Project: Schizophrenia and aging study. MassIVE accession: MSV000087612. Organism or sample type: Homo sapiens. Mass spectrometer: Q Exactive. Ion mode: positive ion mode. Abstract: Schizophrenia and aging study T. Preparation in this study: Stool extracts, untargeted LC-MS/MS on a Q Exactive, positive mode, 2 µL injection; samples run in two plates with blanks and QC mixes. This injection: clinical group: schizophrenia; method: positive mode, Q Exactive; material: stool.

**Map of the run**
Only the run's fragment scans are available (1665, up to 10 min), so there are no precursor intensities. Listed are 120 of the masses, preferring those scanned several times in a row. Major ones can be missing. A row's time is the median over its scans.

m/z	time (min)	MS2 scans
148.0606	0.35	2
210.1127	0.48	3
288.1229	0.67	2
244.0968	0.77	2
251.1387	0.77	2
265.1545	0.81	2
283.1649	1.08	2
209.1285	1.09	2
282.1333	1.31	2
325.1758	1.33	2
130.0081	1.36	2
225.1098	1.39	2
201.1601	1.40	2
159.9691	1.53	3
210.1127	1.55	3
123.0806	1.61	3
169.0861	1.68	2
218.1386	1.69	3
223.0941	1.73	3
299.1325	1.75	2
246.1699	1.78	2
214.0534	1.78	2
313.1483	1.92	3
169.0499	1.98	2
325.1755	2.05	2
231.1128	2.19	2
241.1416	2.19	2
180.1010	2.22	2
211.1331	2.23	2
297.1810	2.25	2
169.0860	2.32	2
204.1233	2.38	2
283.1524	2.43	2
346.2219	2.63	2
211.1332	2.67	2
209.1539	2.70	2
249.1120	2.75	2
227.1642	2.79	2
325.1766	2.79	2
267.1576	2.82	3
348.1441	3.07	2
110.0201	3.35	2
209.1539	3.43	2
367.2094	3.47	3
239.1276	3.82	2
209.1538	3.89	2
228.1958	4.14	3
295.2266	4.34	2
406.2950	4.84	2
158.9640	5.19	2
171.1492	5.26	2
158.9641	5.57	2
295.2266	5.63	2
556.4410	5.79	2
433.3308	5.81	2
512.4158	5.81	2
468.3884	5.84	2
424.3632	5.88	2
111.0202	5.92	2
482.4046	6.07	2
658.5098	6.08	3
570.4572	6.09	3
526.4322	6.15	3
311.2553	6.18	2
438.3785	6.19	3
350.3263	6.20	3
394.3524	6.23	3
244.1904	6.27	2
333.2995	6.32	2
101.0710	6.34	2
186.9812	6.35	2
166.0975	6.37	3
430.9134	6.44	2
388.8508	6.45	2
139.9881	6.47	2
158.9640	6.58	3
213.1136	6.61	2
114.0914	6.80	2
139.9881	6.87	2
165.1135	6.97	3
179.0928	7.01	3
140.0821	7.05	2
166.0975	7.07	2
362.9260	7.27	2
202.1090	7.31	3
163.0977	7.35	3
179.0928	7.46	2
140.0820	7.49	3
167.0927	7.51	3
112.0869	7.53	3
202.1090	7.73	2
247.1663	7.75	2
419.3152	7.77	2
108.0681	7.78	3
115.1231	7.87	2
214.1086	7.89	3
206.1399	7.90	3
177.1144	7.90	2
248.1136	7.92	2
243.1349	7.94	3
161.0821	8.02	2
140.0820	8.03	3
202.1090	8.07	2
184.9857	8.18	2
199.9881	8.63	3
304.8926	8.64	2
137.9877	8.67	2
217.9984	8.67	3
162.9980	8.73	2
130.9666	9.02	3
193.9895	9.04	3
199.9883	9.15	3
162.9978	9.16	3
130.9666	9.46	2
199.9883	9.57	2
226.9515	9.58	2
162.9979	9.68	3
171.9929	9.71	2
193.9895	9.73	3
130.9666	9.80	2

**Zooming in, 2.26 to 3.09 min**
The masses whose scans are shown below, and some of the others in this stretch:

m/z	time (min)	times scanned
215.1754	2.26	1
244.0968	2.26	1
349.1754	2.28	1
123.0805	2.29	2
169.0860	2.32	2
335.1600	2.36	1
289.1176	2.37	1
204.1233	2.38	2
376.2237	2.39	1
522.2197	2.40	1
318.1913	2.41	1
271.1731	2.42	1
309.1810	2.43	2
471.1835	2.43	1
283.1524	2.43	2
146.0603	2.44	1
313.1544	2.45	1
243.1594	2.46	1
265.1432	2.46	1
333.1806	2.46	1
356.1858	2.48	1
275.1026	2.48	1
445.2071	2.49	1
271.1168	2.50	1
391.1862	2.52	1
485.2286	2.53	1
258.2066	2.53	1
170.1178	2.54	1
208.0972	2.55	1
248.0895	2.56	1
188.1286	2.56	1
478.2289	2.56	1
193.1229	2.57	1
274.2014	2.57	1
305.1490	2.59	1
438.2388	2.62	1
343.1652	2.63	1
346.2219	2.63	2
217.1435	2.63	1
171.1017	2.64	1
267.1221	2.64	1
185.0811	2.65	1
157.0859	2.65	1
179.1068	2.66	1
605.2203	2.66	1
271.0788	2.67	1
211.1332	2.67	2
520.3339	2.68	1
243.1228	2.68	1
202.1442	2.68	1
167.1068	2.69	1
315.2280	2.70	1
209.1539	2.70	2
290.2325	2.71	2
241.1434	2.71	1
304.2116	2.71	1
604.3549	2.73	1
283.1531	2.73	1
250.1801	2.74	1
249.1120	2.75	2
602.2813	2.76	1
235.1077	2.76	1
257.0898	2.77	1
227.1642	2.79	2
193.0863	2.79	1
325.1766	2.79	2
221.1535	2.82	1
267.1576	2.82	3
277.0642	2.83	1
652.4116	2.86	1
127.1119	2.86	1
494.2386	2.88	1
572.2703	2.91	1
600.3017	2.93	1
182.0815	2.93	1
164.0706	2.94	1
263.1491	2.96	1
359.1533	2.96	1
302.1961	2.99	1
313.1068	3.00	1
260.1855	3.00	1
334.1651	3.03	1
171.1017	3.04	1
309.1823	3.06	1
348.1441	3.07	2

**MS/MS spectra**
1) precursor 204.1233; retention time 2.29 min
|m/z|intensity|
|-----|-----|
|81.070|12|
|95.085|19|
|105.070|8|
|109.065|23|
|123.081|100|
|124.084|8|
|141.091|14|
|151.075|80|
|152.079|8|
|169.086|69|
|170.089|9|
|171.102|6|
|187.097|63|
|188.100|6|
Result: Ion formula C9H18NO4+; adduct and structure open.
Fragment ions:
- 187.097 = C9H15O4+ (loss of NH3)
- 169.086 = C9H13O3+ (loss of H2O + NH3)
- 151.075 = C9H11O2+ (loss of 2 H2O + NH3)
- 141.091 = C8H13O2+ (loss of CH5NO2)
- 123.081 = C8H11O+
- 109.065 = C7H9O+
- 105.070 = C8H9+
- 95.085 = C7H11+
- 81.070 = C6H9+

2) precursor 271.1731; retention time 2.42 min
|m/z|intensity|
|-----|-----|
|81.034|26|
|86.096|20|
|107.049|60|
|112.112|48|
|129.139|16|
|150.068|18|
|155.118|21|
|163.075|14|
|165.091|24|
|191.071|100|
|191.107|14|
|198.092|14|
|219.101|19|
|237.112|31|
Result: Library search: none. No formula scored well. Fragments with one fitting formula: 129.139 C7H17N2+, 112.112 C7H14N+, 86.096 C5H12N+, 81.034 C5H5O+. Often a marker: 86.096 (leucine or isoleucine immonium); isomers are possible.

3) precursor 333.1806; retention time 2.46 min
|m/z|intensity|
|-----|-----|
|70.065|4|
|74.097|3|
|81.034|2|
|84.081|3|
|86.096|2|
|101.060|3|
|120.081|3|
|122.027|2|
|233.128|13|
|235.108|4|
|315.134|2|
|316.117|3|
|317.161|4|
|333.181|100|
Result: Ion formula probably C18H25N2O4+.
Fragment ions:
- 333.181 = C18H25N2O4+ (precursor)
- 235.108 = C12H15N2O3+ (loss of C6H10O)
- 233.128 = C13H17N2O2+
- 120.081 = C8H10N+
- 101.060 = C5H9O2+
- 86.096 = C5H12N+
- 84.081 = C5H10N+
- 81.034 = C5H5O+
- 74.097 = C4H12N+
- 70.065 = C4H8N+

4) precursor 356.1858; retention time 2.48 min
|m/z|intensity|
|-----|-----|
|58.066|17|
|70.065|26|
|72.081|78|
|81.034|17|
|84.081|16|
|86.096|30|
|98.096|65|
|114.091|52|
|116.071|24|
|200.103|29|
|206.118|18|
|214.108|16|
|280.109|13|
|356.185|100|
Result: Ion formula probably C21H26NO4+.
Fragment ions:
- 356.185 = C21H26NO4+ (precursor)
- 280.109 = C18H16O3+•
- 214.108 = C10H16NO4+
- 206.118 = C12H16NO2+
- 116.071 = C5H10NO2+
- 114.091 = C6H12NO+
- 98.096 = C6H12N+
- 86.096 = C5H12N+
- 84.081 = C5H10N+
- 81.034 = C5H5O+
- 72.081 = C4H10N+
- 70.065 = C4H8N+
- 58.066 = C3H8N+

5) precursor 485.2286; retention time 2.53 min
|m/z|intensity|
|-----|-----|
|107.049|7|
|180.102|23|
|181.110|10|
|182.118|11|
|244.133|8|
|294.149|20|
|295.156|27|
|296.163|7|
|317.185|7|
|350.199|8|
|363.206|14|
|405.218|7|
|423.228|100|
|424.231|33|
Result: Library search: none. No formula scored well. Fragments with one fitting formula: 107.049 C7H7O+.

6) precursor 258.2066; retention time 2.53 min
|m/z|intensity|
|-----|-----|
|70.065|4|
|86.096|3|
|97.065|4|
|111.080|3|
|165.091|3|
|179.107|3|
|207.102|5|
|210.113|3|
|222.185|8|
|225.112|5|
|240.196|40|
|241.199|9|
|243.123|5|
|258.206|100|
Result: C14H28NO3+; most likely C14H27NO3 as [M+H]+. No structure assigned.
Fragment ions:
- 258.206 = C14H28NO3+ (precursor)
- 240.196 = C14H26NO2+ (loss of H2O)
- 222.185 = C14H24NO+ (loss of 2 H2O)
- 111.080 = C7H11O+
- 97.065 = C6H9O+
- 86.096 = C5H12N+
- 70.065 = C4H8N+

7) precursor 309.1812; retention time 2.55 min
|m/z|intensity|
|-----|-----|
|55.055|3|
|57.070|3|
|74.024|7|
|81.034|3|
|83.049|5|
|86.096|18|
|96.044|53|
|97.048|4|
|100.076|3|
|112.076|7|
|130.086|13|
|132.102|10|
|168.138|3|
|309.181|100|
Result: Ion formula probably C16H25N2O4+. Class: Carboxylic acids and derivatives.
Fragment ions:
- 309.181 = C16H25N2O4+ (precursor)
- 168.138 = C10H18NO+
- 132.102 = C6H14NO2+
- 130.086 = C6H12NO2+
- 112.076 = C6H10NO+
- 100.076 = C5H10NO+
- 96.044 = C5H6NO+
- 86.096 = C5H12N+
- 83.049 = C5H7O+
- 81.034 = C5H5O+
- 74.024 = C2H4NO2+
- 57.070 = C4H9+
- 55.055 = C4H7+

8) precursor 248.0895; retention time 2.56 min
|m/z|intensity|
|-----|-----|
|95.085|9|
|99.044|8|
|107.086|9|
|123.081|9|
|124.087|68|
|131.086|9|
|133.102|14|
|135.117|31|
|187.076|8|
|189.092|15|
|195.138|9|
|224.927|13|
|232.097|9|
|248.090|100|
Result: Ion formula probably C11H15NNaO4+. Another ion of the same compound would help confirm this.

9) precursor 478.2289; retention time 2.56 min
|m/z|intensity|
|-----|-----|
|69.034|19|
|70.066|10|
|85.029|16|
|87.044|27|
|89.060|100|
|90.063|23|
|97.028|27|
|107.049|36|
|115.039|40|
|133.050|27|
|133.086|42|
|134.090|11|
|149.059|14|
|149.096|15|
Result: [M+NH4]+ of C21H32O11; probably CC(CCc1ccc(O)cc1)OC1OC(COC2OCC(O)(CO)C2O)C(O)C(O)C1O or a near isomer.
Fragment ions:
- 149.096 = C10H13O+
- 149.059 = C9H9O2+
- 133.086 = C6H13O3+
- 133.050 = C5H9O4+
- 115.039 = C5H7O3+
- 107.049 = C7H7O+
- 97.028 = C5H5O2+
- 89.060 = C4H9O2+
- 87.044 = C4H7O2+
- 85.029 = C4H5O2+
- 69.034 = C4H5O+
Ranked candidates for C21H32O11 [M+NH4]+:
- CC(CCc1ccc(O)cc1)OC1OC(COC2OCC(O)(CO)C2O)C(O)C(O)C1O (0.21)
- not listed (0.79)

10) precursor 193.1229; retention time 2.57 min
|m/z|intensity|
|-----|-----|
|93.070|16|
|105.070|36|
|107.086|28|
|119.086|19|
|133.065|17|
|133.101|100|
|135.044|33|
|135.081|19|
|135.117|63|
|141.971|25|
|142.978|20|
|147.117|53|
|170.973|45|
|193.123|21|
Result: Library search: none. Tentative formulas, best first: C12H17O2+ 0.67. If C12H17O2+: fragment formulas: 147.117 C11H15+, 135.117 C10H15+, 135.081 C9H11O+, 135.044 C8H7O2+, 133.101 C10H13+, 133.065 C9H9O+, 119.086 C9H11+, 107.086 C8H11+, 105.070 C8H9+, 93.070 C7H9+. Losses from the precursor: CH2O2 to 147.117, C2H4O2 to 133.101.

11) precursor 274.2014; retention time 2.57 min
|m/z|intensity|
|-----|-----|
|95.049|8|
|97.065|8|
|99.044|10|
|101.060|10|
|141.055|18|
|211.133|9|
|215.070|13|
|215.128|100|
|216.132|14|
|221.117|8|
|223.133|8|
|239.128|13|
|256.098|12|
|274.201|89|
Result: Ion formula probably C14H28NO4+.
Fragment ions:
- 274.201 = C14H28NO4+ (precursor)
- 215.128 = C11H19O4+ (loss of C3H9N)
- 211.133 = C12H19O3+
- 141.055 = C7H9O3+
- 101.060 = C5H9O2+
- 99.044 = C5H7O2+
- 97.065 = C6H9O+
- 95.049 = C6H7O+

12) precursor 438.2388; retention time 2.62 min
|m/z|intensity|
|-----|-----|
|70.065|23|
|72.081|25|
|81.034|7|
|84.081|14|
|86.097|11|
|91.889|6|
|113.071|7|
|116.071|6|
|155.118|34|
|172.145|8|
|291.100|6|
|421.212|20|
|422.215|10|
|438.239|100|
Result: [M+H]+ of C25H31N3O4; a weak lead is Lunarine, O=C1CCC23C=CC(=O)NCCCCNCCCNC(=O)C=Cc4ccc(c2c4)OC3C1 or something close to it.
Fragment ions:
- 438.239 = C25H32N3O4+ (precursor)
- 421.212 = C25H29N2O4+ (loss of NH3)
- 291.100 = C17H13N3O2+•
- 172.145 = C8H18N3O+
- 155.118 = C8H15N2O+
- 116.071 = C5H10NO2+
- 113.071 = C5H9N2O+
- 86.097 = C5H12N+
- 84.081 = C5H10N+
- 81.034 = C5H5O+
- 72.081 = C4H10N+
- 70.065 = C4H8N+
Ranked candidates for C25H31N3O4 [M+H]+:
- Lunarine, O=C1CCC23C=CC(=O)NCCCCNCCCNC(=O)C=Cc4ccc(c2c4)OC3C1 (0.36)
- O=C1CCC23C=CC(=O)NCCCNCCCCNC(=O)C=Cc4ccc(c2c4)OC3C1 (0.11)
- not listed (0.53)

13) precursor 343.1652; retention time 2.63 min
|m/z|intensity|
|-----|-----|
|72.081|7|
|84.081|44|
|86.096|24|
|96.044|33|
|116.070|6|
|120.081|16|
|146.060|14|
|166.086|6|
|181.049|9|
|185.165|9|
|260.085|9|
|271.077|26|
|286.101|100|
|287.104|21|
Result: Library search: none. No formula scored well. Fragments with one fitting formula: 120.081 C8H10N+, 116.070 C5H10NO2+, 96.044 C5H6NO+, 86.096 C5H12N+, 84.081 C5H10N+, 72.081 C4H10N+. Often a marker: 120.081 (phenylalanine immonium), 86.096 (leucine or isoleucine immonium), 84.081 (lysine or pipecolate immonium); isomers are possible.

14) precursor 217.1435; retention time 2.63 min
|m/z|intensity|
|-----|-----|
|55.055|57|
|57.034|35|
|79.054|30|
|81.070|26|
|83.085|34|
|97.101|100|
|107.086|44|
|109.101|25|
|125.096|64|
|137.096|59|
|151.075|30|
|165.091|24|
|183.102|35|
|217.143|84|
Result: Tentatively the lipid MG 8:1 (C11H20O4, [M+H]+).
Fragment ions:
- 217.143 = C11H21O4+ (precursor)
- 183.102 = C10H15O3+
- 165.091 = C10H13O2+
- 151.075 = C9H11O2+
- 137.096 = C9H13O+
- 125.096 = C8H13O+ (loss of C3H8O3)
- 109.101 = C8H13+
- 107.086 = C8H11+
- 97.101 = C7H13+
- 83.085 = C6H11+
- 81.070 = C6H9+
- 79.054 = C6H7+
- 57.034 = C3H5O+
- 55.055 = C4H7+

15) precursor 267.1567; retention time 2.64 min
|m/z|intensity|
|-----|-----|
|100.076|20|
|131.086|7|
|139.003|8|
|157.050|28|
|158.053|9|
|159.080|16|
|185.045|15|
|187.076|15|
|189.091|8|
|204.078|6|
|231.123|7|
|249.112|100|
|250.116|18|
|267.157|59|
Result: Ion formula probably C13H24NaO4+. A better scan would help confirm this. Some main peaks are unassigned, so the spectrum may be mixed.

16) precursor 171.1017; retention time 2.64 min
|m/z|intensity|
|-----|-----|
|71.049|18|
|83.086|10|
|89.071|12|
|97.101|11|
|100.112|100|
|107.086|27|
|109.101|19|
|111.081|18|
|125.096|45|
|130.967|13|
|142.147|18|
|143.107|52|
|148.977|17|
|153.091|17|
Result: C9H15O3+; most likely C9H14O3 as [M+H]+. No structure assigned.
Fragment ions:
- 153.091 = C9H13O2+ (loss of H2O)
- 143.107 = C8H15O2+ (loss of CO)
- 125.096 = C8H13O+ (loss of CH2O2)
- 111.081 = C7H11O+ (loss of C2H4O2)
- 109.101 = C8H13+ (loss of CH2O3)
- 107.086 = C8H11+ (loss of CH2O2 + H2O)
- 97.101 = C7H13+ (loss of C2H2O3)
- 83.086 = C6H11+ (loss of C3H4O3)
- 71.049 = C4H7O+

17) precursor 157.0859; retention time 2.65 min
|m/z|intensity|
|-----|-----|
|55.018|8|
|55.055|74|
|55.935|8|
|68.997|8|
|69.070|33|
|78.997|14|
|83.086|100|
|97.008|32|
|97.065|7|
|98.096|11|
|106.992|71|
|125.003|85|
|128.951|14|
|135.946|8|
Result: Ion formula C8H13O3+; adduct and structure open. Possibly formed in the source. Some main peaks are unassigned, so the spectrum may be mixed.

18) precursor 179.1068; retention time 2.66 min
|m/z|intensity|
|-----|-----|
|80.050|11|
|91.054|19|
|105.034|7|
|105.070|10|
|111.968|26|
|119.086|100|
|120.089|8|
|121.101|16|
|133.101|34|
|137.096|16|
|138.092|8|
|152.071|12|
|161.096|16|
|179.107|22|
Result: C11H15O2+; most likely C11H14O2 as [M+H]+. No structure assigned.
Fragment ions:
- 179.107 = C11H15O2+ (precursor)
- 161.096 = C11H13O+ (loss of H2O)
- 137.096 = C9H13O+ (loss of C2H2O)
- 133.101 = C10H13+ (loss of CH2O2)
- 121.101 = C9H13+ (loss of C2H2O2)
- 119.086 = C9H11+ (loss of C2H4O2)
- 105.070 = C8H9+ (loss of C3H6O2)
- 105.034 = C7H5O+ (loss of C4H10O)
- 91.054 = C7H7+ (loss of C4H8O2)

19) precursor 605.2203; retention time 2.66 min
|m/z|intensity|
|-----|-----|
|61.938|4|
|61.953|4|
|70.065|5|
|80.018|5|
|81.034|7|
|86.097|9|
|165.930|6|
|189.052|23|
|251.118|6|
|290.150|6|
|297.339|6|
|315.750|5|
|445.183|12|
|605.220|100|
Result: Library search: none. No formula scored well. Fragments with one fitting formula: 86.097 C5H12N+, 81.034 C5H5O+, 70.065 C4H8N+. Often a marker: 86.097 (leucine or isoleucine immonium), 70.065 (proline immonium); isomers are possible.

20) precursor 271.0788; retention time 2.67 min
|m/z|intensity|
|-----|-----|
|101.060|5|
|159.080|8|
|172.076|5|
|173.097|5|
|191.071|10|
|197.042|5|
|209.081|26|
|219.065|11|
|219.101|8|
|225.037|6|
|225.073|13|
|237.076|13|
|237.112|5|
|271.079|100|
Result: Ion formula probably C10H16NaO7+. A better scan would help confirm this.

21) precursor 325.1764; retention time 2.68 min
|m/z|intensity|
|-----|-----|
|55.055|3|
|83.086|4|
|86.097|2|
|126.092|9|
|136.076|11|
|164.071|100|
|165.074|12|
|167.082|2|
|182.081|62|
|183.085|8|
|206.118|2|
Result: Ion formula probably C16H25N2O5+. A better scan would help confirm this.
Fragment ions:
- 182.081 = C9H12NO3+
- 164.071 = C9H10NO2+
- 136.076 = C8H10NO+
- 126.092 = C7H12NO+

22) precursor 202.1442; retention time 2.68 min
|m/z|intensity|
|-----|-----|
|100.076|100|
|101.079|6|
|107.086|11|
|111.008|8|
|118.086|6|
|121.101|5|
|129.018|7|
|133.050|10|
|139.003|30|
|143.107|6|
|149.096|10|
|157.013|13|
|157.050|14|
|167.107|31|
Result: Ion formula probably C10H20NO3+.
Fragment ions:
- 167.107 = C10H15O2+ (loss of H2O + NH3)
- 149.096 = C10H13O+ (loss of 2 H2O + NH3)
- 143.107 = C8H15O2+ (loss of C2H5NO)
- 121.101 = C9H13+
- 107.086 = C8H11+

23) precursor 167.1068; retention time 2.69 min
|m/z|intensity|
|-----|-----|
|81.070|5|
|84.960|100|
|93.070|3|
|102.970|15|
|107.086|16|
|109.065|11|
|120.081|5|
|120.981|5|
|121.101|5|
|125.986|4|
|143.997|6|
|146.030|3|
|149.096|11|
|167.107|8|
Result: C10H15O2+; most likely C10H14O2 as [M+H]+. No structure assigned. Some main peaks are unassigned, so the spectrum may be mixed.

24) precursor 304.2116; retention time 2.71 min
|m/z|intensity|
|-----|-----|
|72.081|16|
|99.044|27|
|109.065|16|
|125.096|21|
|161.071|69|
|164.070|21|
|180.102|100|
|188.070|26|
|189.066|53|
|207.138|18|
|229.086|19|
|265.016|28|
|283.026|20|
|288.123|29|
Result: Ion formula C15H30NO5+; adduct and structure open. A better scan would help confirm this. Some main peaks are unassigned, so the spectrum may be mixed.

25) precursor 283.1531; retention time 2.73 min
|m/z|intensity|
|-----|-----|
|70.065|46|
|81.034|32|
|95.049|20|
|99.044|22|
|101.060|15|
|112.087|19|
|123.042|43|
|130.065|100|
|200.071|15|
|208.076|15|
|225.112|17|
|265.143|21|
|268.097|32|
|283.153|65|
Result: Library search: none. No formula scored well. Losses from the precursor: H2O to 265.143. Fragments with one fitting formula: 130.065 C9H8N+, 112.087 C5H10N3+, 101.060 C5H9O2+, 99.044 C5H7O2+, 95.049 C6H7O+, 81.034 C5H5O+, 70.065 C4H8N+. Often a marker: 130.065 (indole methylene), 70.065 (proline immonium); isomers are possible.

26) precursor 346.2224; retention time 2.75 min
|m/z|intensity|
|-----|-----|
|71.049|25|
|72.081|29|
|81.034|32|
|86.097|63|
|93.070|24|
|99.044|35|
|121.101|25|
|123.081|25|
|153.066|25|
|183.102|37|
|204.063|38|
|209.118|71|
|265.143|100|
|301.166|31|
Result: Ion formula probably C17H32NO6+. A better scan would help confirm this.
Fragment ions:
- 301.166 = C15H25O6+ (loss of C2H7N)
- 265.143 = C15H21O4+
- 183.102 = C10H15O3+
- 123.081 = C8H11O+
- 121.101 = C9H13+
- 99.044 = C5H7O2+
- 93.070 = C7H9+
- 86.097 = C5H12N+
- 81.034 = C5H5O+
- 72.081 = C4H10N+
- 71.049 = C4H7O+

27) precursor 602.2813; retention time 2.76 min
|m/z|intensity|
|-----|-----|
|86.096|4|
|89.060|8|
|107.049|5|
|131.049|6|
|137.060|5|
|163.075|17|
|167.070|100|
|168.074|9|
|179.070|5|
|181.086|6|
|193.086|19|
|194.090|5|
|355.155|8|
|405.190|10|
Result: [M+NH4]+ of C28H40O13; a weak lead is COc1cc(CC(CO)C(COC2OC(CO)C(O)C(O)C2O)Cc2cc(OC)c(O)c(OC)c2)cc(OC)c1O or something close to it. Class: Lignan glycosides.
Fragment ions:
- 405.190 = C22H29O7+
- 193.086 = C11H13O3+
- 181.086 = C10H13O3+
- 179.070 = C10H11O3+
- 167.070 = C9H11O3+
- 163.075 = C10H11O2+
- 137.060 = C8H9O2+
- 131.049 = C9H7O+
- 107.049 = C7H7O+
- 89.060 = C4H9O2+
Ranked candidates for C28H40O13 [M+NH4]+:
- COc1cc(CC(CO)C(COC2OC(CO)C(O)C(O)C2O)Cc2cc(OC)c(O)c(OC)c2)cc(OC)c1O (0.23)
- COCC(Cc1cc(OC)c(O)c(OC)c1)C(COC1OC(CO)C(O)C(O)C1O)Cc1cc(O)c(O)c(OC)c1 (0.04)
- COc1cc(CC(CO)C(CO)Cc2cc(OC)c(OC3OC(CO)C(O)C(O)C3O)c(OC)c2)cc(OC)c1O (0.03)
- not listed (0.70)

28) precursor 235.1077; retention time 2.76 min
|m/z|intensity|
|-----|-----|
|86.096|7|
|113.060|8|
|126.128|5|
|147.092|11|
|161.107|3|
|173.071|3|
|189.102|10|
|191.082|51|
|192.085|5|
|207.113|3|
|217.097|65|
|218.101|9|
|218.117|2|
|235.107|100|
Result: [M+H]+ of C12H14N2O3; best candidate, uncertain: 4-(2-hydroxyethyl)-6,7-dimethyl-1H-quinoxaline-2,3-dione, Cc1cc2[nH]c(=O)c(=O)n(CCO)c2cc1C.
Fragment ions:
- 235.107 = C12H15N2O3+ (precursor)
- 217.097 = C12H13N2O2+ (loss of H2O)
- 207.113 = C11H15N2O2+ (loss of CO)
- 191.082 = C10H11N2O2+ (loss of C2H4O)
- 189.102 = C11H13N2O+ (loss of CH2O2)
- 173.071 = C10H9N2O+ (loss of C2H6O2)
- 147.092 = C9H11N2+ (loss of C3H4O3)
- 113.060 = C6H9O2+
Ranked candidates for C12H14N2O3 [M+H]+:
- 4-(2-hydroxyethyl)-6,7-dimethyl-1H-quinoxaline-2,3-dione, Cc1cc2[nH]c(=O)c(=O)n(CCO)c2cc1C (0.54)
- not listed (0.46)

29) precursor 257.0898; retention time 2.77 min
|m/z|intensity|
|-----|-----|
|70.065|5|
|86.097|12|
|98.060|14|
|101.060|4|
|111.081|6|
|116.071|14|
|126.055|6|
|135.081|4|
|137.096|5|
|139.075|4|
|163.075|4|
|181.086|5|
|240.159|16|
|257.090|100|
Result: Comes out with scan 28, and the two masses fit one molecule, C12H14N2O3, as [M+H]+ there and [M+Na]+ here. So this ion is probably C12H14N2NaO3+.
Fragment ions:
- 257.090 = C12H14N2NaO3+ (precursor)
- 181.086 = C10H13O3+ (loss of C2HN2Na)
- 163.075 = C10H11O2+ (loss of C2H3N2NaO)
- 139.075 = C8H11O2+
- 137.096 = C9H13O+
- 135.081 = C9H11O+
- 126.055 = C6H8NO2+
- 116.071 = C5H10NO2+
- 111.081 = C7H11O+
- 101.060 = C5H9O2+
- 98.060 = C5H8NO+
- 70.065 = C4H8N+

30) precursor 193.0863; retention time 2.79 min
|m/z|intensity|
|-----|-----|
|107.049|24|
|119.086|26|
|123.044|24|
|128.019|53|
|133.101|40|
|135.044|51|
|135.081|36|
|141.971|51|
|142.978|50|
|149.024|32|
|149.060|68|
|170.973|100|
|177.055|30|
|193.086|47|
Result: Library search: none. No formula scored well. Losses from the precursor: C2H2O3 to 119.086. Fragments with one fitting formula: 135.081 C9H11O+, 133.101 C10H13+, 123.044 C7H7O2+, 119.086 C9H11+, 107.049 C7H7O+.

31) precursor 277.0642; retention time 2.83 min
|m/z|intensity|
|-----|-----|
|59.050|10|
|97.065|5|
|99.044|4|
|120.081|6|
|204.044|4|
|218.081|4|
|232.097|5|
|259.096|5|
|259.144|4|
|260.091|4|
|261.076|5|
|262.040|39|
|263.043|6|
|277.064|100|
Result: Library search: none. Tentative formulas, best first: C13H13N2O3S+ 0.81. Top candidate: [M+H]+ of C13H12N2O3S. If C13H13N2O3S+: fragments: 218.081 C12H12NO3+, 120.081 C8H10N+, 99.044 C5H7O2+, 97.065 C6H9O+, 59.050 C3H7O+.

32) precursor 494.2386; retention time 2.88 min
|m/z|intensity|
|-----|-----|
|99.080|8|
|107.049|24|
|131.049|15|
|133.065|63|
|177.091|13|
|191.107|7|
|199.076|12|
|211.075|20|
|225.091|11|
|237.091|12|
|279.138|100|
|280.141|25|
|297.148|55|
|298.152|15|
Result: C25H36NO9+; most likely C25H32O9 as [M+NH4]+. No structure assigned.
Fragment ions:
- 297.148 = C19H21O3+
- 237.091 = C16H13O2+
- 225.091 = C15H13O2+
- 211.075 = C14H11O2+
- 199.076 = C13H11O2+
- 191.107 = C12H15O2+
- 177.091 = C11H13O2+
- 133.065 = C9H9O+
- 131.049 = C9H7O+
- 107.049 = C7H7O+
- 99.080 = C6H11O+
Ranked candidates for C25H32O9 [M+NH4]+:
- OCC1OC(Oc2ccc3cc2Oc2ccc(cc2)CCC(O)CC(O)CC3)C(O)C(O)C1O (in silico) (0.10)
- not listed (0.90)

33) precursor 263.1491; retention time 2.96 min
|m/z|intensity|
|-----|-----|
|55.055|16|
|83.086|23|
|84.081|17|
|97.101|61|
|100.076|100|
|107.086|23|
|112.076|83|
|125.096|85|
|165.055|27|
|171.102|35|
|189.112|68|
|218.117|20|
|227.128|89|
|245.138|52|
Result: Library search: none. No formula scored well. Losses from the precursor: H2O to 245.138, 2 H2O to 227.128, C6H12O6 to 83.086. Fragments with one fitting formula: 171.102 C9H15O3+, 125.096 C8H13O+, 112.076 C6H10NO+, 100.076 C5H10NO+, 97.101 C7H13+, 84.081 C5H10N+, 83.086 C6H11+, 55.055 C4H7+. Often a marker: 84.081 (lysine or pipecolate immonium); isomers are possible.

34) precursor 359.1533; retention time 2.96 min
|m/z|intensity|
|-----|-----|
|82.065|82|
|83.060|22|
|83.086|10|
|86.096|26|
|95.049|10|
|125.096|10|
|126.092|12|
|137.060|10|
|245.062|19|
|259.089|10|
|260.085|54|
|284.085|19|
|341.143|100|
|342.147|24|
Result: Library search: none. Tentative formulas, best first: C18H23N4O2S+ 0.64. Top candidate: [M+H]+ of C18H22N4O2S. If C18H23N4O2S+: fragment formulas: 341.143 C18H21N4OS+, 284.085 C15H14N3OS+, 260.085 C13H14N3OS+, 137.060 C8H9O2+, 126.092 C7H12NO+, 125.096 C8H13O+, 95.049 C6H7O+, 86.096 C5H12N+, 83.086 C6H11+, 83.060 C4H7N2+, 82.065 C5H8N+. Losses from the precursor: H2O to 341.143.

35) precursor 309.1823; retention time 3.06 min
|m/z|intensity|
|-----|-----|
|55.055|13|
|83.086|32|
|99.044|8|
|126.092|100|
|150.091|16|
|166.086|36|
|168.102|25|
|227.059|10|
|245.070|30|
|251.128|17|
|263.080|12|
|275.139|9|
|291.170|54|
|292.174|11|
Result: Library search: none. No formula scored well. Fragments with one fitting formula: 150.091 C9H12NO+, 126.092 C7H12NO+, 99.044 C5H7O2+, 83.086 C6H11+, 55.055 C4H7+.

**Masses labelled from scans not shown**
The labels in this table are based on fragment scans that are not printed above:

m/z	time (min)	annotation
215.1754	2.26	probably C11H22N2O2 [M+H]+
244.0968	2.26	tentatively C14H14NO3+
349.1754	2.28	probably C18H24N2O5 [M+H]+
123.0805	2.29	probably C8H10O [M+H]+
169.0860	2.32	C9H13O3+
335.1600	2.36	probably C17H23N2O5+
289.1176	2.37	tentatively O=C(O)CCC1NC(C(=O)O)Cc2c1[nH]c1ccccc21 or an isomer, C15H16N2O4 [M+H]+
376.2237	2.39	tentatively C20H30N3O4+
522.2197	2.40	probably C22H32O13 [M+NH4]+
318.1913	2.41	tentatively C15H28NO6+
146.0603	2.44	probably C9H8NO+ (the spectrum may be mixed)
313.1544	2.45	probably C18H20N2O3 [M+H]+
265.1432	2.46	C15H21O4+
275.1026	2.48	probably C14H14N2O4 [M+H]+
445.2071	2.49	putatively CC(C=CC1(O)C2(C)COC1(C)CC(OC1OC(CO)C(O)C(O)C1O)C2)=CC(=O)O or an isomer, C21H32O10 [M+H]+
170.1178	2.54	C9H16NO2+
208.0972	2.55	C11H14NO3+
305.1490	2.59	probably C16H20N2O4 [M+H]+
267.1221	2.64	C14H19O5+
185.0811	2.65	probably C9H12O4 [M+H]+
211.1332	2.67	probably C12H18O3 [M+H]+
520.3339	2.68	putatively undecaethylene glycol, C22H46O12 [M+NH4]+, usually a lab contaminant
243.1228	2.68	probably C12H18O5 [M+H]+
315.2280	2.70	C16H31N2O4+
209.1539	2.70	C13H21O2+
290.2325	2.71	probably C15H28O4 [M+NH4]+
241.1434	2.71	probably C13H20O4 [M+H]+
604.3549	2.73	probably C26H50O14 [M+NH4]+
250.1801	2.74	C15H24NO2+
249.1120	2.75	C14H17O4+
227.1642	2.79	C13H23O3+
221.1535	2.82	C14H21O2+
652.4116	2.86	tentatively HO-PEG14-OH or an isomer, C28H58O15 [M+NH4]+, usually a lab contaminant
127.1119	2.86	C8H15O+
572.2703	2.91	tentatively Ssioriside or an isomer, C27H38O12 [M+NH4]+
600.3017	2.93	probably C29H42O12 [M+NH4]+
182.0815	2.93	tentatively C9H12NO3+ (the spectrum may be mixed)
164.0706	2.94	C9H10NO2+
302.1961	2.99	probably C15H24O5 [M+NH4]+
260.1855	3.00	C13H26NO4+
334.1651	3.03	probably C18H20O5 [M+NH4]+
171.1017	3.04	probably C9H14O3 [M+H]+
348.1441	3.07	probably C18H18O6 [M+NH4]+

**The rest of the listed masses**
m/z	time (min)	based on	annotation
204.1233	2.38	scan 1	C9H18NO4+
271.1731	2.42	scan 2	unknown
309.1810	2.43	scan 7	tentatively C16H25N2O4+
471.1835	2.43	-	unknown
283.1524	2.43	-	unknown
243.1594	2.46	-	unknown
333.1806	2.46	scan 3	tentatively C18H25N2O4+
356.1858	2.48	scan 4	tentatively C21H26NO4+
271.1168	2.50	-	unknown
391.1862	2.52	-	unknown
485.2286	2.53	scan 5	unknown
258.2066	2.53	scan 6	probably C14H27NO3 [M+H]+
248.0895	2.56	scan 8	tentatively C11H15NNaO4+
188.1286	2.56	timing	probably [M+NH4]+ of the molecule that gives 171.1017 (C9H14O3)
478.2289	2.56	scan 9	likely CC(CCc1ccc(O)cc1)OC1OC(COC2OCC(O)(CO)C2O)C(O)C(O)C1O or an isomer, C21H32O11 [M+NH4]+
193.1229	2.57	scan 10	unknown
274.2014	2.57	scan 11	tentatively C14H28NO4+
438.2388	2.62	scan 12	tentatively Lunarine or an isomer, C25H31N3O4 [M+H]+
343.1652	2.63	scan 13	unknown
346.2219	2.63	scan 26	tentatively C17H32NO6+
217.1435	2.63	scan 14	tentatively MG 8:1, C11H20O4 [M+H]+
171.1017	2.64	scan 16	probably C9H14O3 [M+H]+
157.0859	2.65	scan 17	probably C8H13O3+ (the spectrum may be mixed)
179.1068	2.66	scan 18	probably C11H14O2 [M+H]+
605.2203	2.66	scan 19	unknown
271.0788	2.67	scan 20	tentatively C10H16NaO7+
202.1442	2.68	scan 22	tentatively C10H20NO3+
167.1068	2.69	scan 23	probably C10H14O2 [M+H]+ (the spectrum may be mixed)
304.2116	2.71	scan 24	probably C15H30NO5+ (the spectrum may be mixed)
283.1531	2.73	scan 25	unknown
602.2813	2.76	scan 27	tentatively COc1cc(CC(CO)C(COC2OC(CO)C(O)C(O)C2O)Cc2cc(OC)c(O)c(OC)c2)cc(OC)c1O or an isomer, C28H40O13 [M+NH4]+
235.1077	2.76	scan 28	tentatively 4-(2-hydroxyethyl)-6,7-dimethyl-1H-quinoxaline-2,3-dione, C12H14N2O3 [M+H]+
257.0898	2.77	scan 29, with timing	probably [M+Na]+ of the molecule that gives 235.1077 (C12H14N2O3)
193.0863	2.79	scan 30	unknown
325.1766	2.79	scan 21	tentatively C16H25N2O5+
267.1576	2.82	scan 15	tentatively C13H24NaO4+ (the spectrum may be mixed)
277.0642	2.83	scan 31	unknown
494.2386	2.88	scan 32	probably C25H32O9 [M+NH4]+
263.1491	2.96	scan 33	unknown
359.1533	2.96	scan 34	unknown
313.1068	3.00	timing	probably [M+H-H2O]+ of the molecule that gives 348.1441 (C18H18O6)
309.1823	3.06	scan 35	unknown

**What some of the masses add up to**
- At 2.64 min, 2 masses probably come from one molecule, C9H14O3: 171.1017 [M+H]+ and 188.1286 [M+NH4]+.
- At 2.76 min, 2 masses probably come from one molecule, tentatively 4-(2-hydroxyethyl)-6,7-dimethyl-1H-quinoxaline-2,3-dione (C12H14N2O3): 235.1077 [M+H]+ and 257.0898 [M+Na]+.
- At 3.07 min, 2 masses probably come from one molecule, C18H18O6: 348.1441 [M+NH4]+ and 313.1068 [M+H-H2O]+.